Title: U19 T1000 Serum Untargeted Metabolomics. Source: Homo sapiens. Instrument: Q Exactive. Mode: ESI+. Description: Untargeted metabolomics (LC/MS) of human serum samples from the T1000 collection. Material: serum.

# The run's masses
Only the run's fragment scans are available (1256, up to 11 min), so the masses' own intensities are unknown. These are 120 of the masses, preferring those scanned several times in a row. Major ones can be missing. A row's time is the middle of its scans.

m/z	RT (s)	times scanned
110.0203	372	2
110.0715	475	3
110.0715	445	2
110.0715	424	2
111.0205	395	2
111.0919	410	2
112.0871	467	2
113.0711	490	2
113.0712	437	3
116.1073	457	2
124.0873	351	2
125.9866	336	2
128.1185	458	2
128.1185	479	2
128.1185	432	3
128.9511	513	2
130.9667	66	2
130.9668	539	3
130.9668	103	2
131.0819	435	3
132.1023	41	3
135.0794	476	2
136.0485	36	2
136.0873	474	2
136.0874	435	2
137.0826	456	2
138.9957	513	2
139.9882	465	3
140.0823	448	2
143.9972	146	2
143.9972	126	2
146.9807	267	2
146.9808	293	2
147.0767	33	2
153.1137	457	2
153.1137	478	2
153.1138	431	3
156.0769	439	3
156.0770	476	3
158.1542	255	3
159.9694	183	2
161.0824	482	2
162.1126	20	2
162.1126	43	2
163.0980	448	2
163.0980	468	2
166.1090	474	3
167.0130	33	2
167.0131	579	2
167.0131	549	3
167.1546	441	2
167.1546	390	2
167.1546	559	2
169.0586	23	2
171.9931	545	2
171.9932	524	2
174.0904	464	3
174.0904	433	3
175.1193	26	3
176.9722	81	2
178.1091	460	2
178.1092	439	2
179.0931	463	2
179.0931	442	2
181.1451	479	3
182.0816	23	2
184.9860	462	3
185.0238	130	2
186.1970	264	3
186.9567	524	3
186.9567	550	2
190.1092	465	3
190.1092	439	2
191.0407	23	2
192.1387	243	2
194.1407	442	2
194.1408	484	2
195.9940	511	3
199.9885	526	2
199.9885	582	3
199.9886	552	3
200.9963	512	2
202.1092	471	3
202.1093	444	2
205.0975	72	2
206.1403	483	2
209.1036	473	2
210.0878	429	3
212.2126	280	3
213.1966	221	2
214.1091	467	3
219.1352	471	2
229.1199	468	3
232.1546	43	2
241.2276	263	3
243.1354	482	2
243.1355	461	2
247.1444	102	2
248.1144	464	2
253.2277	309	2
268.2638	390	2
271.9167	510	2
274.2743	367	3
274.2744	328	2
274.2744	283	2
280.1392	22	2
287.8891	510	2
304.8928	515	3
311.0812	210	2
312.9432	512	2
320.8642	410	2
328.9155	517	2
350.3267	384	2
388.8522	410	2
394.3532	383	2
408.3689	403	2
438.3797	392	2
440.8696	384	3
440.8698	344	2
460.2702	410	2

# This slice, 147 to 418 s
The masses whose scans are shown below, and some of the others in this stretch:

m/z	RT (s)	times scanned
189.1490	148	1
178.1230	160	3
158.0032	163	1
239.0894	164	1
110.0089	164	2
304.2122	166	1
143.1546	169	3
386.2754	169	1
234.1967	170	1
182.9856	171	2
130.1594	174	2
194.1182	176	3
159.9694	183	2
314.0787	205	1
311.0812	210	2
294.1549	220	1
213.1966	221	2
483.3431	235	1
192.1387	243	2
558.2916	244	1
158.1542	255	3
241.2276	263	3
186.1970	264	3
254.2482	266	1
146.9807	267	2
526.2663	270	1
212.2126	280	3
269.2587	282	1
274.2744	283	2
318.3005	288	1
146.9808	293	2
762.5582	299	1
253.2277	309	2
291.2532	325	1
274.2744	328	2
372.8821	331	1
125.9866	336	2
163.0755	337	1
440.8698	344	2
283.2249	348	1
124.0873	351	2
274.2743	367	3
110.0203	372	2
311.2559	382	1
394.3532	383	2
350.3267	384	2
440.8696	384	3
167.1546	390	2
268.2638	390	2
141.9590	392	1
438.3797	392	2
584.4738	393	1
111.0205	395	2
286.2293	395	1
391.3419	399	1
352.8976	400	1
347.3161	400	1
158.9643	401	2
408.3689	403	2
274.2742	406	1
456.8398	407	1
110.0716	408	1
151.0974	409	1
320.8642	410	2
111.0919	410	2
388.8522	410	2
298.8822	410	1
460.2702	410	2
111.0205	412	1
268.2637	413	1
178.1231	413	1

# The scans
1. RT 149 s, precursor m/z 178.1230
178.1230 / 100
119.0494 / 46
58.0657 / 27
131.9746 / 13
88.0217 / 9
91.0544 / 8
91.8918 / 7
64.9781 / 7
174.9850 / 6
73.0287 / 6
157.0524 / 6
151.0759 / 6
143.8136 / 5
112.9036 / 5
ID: C11H16NO+; most likely C11H15NO as [M+H]+. No structure assigned. A better scan would help confirm this. Confidence 0.86.
Peak formulas, by exact mass: 58.0657 C3H8N+ loss of C8H8O; 91.0544 C7H7+ loss of C4H9NO; 119.0494 C8H7O+ loss of C3H9N; 178.1230 C11H16NO+ (precursor)

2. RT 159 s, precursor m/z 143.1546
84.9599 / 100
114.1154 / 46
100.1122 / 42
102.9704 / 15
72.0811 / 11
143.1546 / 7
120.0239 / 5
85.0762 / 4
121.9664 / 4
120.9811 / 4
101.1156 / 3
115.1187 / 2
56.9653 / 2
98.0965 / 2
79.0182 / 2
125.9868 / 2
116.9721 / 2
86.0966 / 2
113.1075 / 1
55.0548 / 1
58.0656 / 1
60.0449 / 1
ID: C8H19N2+; most likely C8H18N2 as [M+H]+. No structure assigned. Much of the strong signal is not assigned to this ion.

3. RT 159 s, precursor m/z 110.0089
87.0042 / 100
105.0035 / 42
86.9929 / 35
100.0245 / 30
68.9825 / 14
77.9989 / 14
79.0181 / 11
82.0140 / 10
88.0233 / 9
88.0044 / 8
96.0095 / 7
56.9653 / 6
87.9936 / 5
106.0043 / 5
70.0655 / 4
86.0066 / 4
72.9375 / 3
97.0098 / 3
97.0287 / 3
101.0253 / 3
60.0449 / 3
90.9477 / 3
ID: Likely magnesium adduct ion: MgC3H4NO2+. Confidence 0.94.

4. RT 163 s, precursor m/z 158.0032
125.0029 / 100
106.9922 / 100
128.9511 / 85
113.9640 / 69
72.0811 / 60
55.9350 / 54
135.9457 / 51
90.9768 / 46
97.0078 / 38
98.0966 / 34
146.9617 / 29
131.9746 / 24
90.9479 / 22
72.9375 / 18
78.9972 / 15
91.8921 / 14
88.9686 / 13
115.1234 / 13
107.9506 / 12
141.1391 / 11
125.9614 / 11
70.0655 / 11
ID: Likely inorganic or metal-containing ion. A better scan would help confirm this. Confidence 0.78.

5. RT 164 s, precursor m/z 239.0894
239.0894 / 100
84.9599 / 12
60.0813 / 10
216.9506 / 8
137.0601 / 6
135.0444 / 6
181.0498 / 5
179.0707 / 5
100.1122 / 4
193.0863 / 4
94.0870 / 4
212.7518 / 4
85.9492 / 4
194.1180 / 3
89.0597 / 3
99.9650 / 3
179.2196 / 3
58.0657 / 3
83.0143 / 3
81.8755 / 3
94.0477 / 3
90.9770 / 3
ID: The ion is C10H16NaO5+. This ion alone may not settle the call.

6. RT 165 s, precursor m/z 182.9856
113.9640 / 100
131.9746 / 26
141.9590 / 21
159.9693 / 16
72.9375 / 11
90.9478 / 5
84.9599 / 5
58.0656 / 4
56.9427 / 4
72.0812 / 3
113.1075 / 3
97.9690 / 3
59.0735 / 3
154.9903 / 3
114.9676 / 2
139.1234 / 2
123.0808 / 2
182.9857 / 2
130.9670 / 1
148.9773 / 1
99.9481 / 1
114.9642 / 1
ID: Likely inorganic or metal-containing ion. Confidence 0.80.

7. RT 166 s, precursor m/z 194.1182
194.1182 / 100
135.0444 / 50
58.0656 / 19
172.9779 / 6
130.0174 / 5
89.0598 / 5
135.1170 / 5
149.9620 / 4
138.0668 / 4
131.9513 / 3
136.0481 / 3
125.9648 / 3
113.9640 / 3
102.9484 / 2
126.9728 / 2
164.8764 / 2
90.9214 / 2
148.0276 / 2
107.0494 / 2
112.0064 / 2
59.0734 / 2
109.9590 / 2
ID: Ion formula probably C11H16NO2+. Confidence 0.62.
Peak formulas, by exact mass: 58.0656 C3H8N+ loss of C8H8O2; 135.0444 C8H7O2+ loss of C3H9N; 135.1170 C10H15+ loss of CHNO2; 194.1182 C11H16NO2+ (precursor)
Ranked candidates: (3-carboxyphenyl)methyl-trimethylazanium, C[N+](C)(C)Cc1cccc(C(=O)O)c1 as [M]+: 34%; (4-carboxyphenyl)methyl-trimethylazanium, C[N+](C)(C)Cc1ccc(C(=O)O)cc1 as [M]+: 12%; 1,3-Benzodioxolylbutanamine, CCC(N)Cc1ccc2c(c1)OCO2 as [M+H]+: 5%; not listed: 49%

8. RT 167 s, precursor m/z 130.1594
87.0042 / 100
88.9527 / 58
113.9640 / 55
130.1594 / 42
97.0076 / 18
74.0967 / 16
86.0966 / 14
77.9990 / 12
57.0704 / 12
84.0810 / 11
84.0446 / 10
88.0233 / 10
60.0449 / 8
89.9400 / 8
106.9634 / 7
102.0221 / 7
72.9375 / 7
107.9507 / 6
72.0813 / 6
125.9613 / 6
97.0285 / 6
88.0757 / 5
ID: Ion formula probably C8H20N+. A better scan would help confirm this. Much of the strong signal is not assigned to this ion.

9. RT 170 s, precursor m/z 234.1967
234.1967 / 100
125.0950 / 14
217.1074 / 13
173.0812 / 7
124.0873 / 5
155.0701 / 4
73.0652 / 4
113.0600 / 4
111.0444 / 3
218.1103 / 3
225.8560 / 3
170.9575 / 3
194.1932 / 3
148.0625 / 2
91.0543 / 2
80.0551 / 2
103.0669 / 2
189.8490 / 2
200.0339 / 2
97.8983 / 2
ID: By mass alone: 124.0873 C6H10N3+, 91.0543 C7H7+. No formula scored well. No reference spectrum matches.

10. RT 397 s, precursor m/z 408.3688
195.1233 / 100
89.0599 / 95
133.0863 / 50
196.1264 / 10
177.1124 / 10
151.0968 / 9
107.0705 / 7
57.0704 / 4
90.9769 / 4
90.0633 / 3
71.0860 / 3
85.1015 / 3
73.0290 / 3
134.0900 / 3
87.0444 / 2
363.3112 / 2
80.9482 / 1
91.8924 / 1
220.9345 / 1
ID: [M+NH4]+ of C22H46O5; a weak lead is 2-[2-[2-(2-tetradecoxyethoxy)ethoxy]ethoxy]ethanol, CCCCCCCCCCCCCCOCCOCCOCCOCCO or something close to it. Confidence 0.64. Class: Organooxygen compounds.
Peak formulas, by exact mass: 57.0704 C4H9+; 107.0705 C4H11O3+; 151.0968 C6H15O4+; 195.1233 C8H19O5+

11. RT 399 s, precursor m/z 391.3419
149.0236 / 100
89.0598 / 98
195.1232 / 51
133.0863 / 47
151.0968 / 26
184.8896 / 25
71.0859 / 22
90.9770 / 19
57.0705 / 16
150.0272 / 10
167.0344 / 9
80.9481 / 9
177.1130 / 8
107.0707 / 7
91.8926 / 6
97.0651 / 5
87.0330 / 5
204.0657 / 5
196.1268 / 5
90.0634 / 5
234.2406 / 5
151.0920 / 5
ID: Comes out with scan 10, and together they fit one molecule, C22H46O5, as [M+NH4]+ there and [M+H]+ here. The ion is then C22H47O5+.
Peak formulas, by exact mass: 57.0705 C4H9+; 71.0859 C5H11+; 97.0651 C6H9O+; 107.0707 C4H11O3+; 151.0968 C6H15O4+; 195.1232 C8H19O5+ loss of C14H28

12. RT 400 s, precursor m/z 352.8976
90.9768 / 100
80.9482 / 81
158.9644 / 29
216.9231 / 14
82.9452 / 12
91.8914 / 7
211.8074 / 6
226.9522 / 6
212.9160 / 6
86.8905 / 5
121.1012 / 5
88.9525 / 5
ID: Likely inorganic or metal-containing ion. Confidence 0.80.

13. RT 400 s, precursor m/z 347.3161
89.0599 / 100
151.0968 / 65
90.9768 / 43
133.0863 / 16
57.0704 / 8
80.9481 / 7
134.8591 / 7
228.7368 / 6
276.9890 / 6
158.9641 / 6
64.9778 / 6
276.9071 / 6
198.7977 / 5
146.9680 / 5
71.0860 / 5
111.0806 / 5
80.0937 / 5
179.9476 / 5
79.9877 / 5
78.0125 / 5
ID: Likely 2-[2-(2-tetradecoxyethoxy)ethoxy]ethanol, CCCCCCCCCCCCCCOCCOCCOCCO or a close isomer (C20H42O4, [M+H]+). Confidence 0.71. Class: Organooxygen compounds.
Peak formulas, by exact mass: 57.0704 C4H9+; 71.0860 C5H11+; 111.0806 C7H11O+; 151.0968 C6H15O4+ loss of C14H28

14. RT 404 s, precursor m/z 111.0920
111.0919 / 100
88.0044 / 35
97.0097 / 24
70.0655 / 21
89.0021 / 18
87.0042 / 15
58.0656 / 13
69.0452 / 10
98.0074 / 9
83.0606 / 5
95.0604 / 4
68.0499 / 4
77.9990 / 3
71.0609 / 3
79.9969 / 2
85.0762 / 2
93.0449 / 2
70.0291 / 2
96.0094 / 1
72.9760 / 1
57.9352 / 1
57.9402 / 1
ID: The ion is C6H11N2+. A better scan would help confirm this.

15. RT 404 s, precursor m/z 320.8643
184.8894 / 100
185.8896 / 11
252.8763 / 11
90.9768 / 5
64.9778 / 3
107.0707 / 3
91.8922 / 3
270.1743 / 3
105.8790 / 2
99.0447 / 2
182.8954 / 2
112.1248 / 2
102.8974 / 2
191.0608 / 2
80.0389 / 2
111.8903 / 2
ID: Likely inorganic or metal-containing ion. Confidence 0.80.

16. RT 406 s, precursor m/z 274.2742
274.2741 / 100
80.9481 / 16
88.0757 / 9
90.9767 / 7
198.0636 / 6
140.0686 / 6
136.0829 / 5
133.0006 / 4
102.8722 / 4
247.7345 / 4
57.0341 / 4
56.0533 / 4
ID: Ion formula probably C16H36NO2+.

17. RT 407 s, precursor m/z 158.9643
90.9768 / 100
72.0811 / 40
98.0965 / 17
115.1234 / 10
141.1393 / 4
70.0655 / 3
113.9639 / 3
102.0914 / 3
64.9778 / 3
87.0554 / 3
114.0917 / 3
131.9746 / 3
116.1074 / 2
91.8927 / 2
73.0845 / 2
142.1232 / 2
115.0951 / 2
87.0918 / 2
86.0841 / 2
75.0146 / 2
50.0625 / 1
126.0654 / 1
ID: No formula scored well. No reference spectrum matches.

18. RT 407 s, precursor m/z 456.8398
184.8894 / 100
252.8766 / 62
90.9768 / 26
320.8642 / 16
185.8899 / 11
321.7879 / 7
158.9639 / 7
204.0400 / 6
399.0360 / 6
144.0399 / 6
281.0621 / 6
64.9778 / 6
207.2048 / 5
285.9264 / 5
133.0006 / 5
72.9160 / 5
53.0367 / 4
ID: Likely inorganic or metal-containing ion. Confidence 0.80.

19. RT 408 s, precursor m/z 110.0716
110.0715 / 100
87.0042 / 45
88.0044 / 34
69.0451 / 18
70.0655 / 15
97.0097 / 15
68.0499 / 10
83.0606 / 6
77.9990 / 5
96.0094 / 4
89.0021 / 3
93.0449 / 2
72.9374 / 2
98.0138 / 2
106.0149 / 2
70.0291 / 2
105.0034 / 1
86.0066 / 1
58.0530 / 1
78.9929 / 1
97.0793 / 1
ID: The ion is C5H8N3+. A better scan would help confirm this.

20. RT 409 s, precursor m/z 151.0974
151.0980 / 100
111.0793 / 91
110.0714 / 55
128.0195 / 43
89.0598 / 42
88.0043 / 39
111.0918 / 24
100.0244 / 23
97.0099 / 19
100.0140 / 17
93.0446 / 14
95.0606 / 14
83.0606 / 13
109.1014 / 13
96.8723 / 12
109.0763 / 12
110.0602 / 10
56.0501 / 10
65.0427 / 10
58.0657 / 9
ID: Ion formula probably C7H11N4+. Confidence 0.84.
Peak formulas, by exact mass: 56.0501 C3H6N+ loss of C4H5N3; 58.0657 C3H8N+ loss of C4H3N3; 83.0606 C4H7N2+ loss of C3H4N2; 93.0446 C5H5N2+ loss of C2H6N2; 95.0606 C5H7N2+ loss of C2H4N2; 109.0763 C6H9N2+ loss of CH2N2; 110.0714 C5H8N3+ loss of C2H3N; 111.0918 C6H11N2+ loss of CN2; 151.0980 C7H11N4+ (precursor)

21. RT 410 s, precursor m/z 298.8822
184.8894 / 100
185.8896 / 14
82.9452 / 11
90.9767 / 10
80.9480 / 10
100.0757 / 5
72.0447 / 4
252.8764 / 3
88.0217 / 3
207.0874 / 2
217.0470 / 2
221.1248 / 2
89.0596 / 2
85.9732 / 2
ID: Likely inorganic or metal-containing ion. Confidence 0.80.

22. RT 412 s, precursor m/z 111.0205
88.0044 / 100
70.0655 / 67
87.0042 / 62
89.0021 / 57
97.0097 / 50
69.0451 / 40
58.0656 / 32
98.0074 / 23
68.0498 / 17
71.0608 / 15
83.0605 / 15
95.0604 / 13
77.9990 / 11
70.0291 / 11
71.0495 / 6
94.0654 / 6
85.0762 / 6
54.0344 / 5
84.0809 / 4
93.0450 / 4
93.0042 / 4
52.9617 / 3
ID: No formula scored well. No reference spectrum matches.

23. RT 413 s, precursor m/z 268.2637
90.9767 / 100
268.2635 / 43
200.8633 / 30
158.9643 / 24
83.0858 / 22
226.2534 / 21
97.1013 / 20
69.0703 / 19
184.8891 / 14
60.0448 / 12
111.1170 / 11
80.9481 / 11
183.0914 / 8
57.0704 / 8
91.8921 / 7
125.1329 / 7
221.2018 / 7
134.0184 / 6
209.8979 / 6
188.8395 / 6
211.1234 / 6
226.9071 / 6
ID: Ion formula probably C17H34NO+. A better scan would help confirm this. Much of the strong signal is not assigned to this ion.

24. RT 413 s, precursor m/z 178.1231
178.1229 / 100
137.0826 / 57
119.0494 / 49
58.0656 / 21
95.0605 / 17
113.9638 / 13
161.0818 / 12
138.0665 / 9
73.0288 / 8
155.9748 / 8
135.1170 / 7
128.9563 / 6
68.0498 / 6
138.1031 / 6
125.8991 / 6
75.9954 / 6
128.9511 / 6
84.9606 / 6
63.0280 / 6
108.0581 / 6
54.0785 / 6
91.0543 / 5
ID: C11H16NO+; most likely C11H16NO as [M]+. No structure assigned.

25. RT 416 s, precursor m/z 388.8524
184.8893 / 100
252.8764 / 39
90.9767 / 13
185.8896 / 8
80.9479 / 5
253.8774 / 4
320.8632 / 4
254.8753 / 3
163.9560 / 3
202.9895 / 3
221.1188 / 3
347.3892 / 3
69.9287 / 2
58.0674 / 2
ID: Likely inorganic or metal-containing ion. Confidence 0.80.

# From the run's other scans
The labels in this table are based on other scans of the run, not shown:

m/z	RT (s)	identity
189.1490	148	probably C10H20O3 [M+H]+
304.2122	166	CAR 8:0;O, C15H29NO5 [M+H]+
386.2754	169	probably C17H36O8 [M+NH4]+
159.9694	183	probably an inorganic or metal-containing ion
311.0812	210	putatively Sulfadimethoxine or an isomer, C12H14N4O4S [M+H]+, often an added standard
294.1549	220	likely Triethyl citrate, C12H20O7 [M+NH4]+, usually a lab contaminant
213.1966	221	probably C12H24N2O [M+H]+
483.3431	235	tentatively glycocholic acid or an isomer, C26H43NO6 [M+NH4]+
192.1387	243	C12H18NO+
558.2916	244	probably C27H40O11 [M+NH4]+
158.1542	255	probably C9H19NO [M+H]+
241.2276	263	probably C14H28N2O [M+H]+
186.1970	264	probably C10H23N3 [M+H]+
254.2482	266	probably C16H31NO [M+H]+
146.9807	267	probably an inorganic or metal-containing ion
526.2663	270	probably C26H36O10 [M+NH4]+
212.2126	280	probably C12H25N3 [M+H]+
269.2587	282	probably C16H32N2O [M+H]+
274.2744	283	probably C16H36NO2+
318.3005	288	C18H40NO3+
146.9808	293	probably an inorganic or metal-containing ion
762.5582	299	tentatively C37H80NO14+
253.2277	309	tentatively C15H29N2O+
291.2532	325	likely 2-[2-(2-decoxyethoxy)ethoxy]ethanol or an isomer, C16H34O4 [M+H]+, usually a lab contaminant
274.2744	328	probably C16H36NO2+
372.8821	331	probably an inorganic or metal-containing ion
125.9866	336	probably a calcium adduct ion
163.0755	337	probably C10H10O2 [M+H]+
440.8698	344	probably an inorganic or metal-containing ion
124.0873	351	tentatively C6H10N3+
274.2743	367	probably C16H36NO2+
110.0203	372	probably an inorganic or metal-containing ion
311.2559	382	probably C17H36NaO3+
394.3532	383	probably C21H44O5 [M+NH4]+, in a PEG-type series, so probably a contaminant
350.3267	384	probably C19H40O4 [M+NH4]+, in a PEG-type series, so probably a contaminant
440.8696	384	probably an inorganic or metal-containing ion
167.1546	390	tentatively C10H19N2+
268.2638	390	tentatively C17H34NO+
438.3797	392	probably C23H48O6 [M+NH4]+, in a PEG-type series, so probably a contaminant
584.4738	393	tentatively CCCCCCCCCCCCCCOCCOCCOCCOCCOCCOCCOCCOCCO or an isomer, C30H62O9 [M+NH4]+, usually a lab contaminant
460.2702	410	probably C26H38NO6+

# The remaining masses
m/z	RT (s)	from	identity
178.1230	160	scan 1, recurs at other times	probably C11H15NO [M+H]+ (perhaps background, or a peak's tail)
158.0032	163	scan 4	probably an inorganic or metal-containing ion
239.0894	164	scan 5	probably C10H16NaO5+
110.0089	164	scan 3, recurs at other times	probably a magnesium adduct ion (perhaps background, or a peak's tail)
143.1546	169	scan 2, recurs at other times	probably C8H18N2 [M+H]+ (the spectrum may be mixed) (perhaps background, or a peak's tail)
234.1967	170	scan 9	unassigned
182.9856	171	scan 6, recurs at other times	probably an inorganic or metal-containing ion (perhaps background, or a peak's tail)
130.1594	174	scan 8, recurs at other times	tentatively C8H20N+ (the spectrum may be mixed) (perhaps background, or a peak's tail)
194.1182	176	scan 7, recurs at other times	tentatively C11H16NO2+ (perhaps background, or a peak's tail)
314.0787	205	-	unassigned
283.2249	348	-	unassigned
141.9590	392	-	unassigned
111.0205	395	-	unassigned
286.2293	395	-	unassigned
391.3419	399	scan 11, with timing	probably [M+H]+ of the molecule that gives 408.3689 (C22H46O5), usually a lab contaminant
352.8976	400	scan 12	probably an inorganic or metal-containing ion
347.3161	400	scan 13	likely 2-[2-(2-tetradecoxyethoxy)ethoxy]ethanol or an isomer, C20H42O4 [M+H]+, usually a lab contaminant
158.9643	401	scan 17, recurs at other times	unassigned (perhaps background, or a peak's tail)
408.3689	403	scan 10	tentatively 2-[2-[2-(2-tetradecoxyethoxy)ethoxy]ethoxy]ethanol or an isomer, C22H46O5 [M+NH4]+, usually a lab contaminant
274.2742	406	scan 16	tentatively C16H36NO2+
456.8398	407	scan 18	probably an inorganic or metal-containing ion
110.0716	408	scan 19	probably C5H8N3+
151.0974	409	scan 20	tentatively C7H11N4+
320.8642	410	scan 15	probably an inorganic or metal-containing ion
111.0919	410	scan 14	probably C6H11N2+
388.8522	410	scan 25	probably an inorganic or metal-containing ion
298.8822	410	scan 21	probably an inorganic or metal-containing ion
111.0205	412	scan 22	unassigned
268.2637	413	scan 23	tentatively C17H34NO+ (the spectrum may be mixed)
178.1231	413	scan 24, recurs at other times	probably C11H16NO [M]+ (perhaps background, or a peak's tail)

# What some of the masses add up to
- At 403 s, 2 masses probably come from one molecule, tentatively 2-[2-[2-(2-tetradecoxyethoxy)ethoxy]ethoxy]ethanol or an isomer (C22H46O5), usually a lab contaminant: 408.3689 [M+NH4]+ and 391.3419 [M+H]+.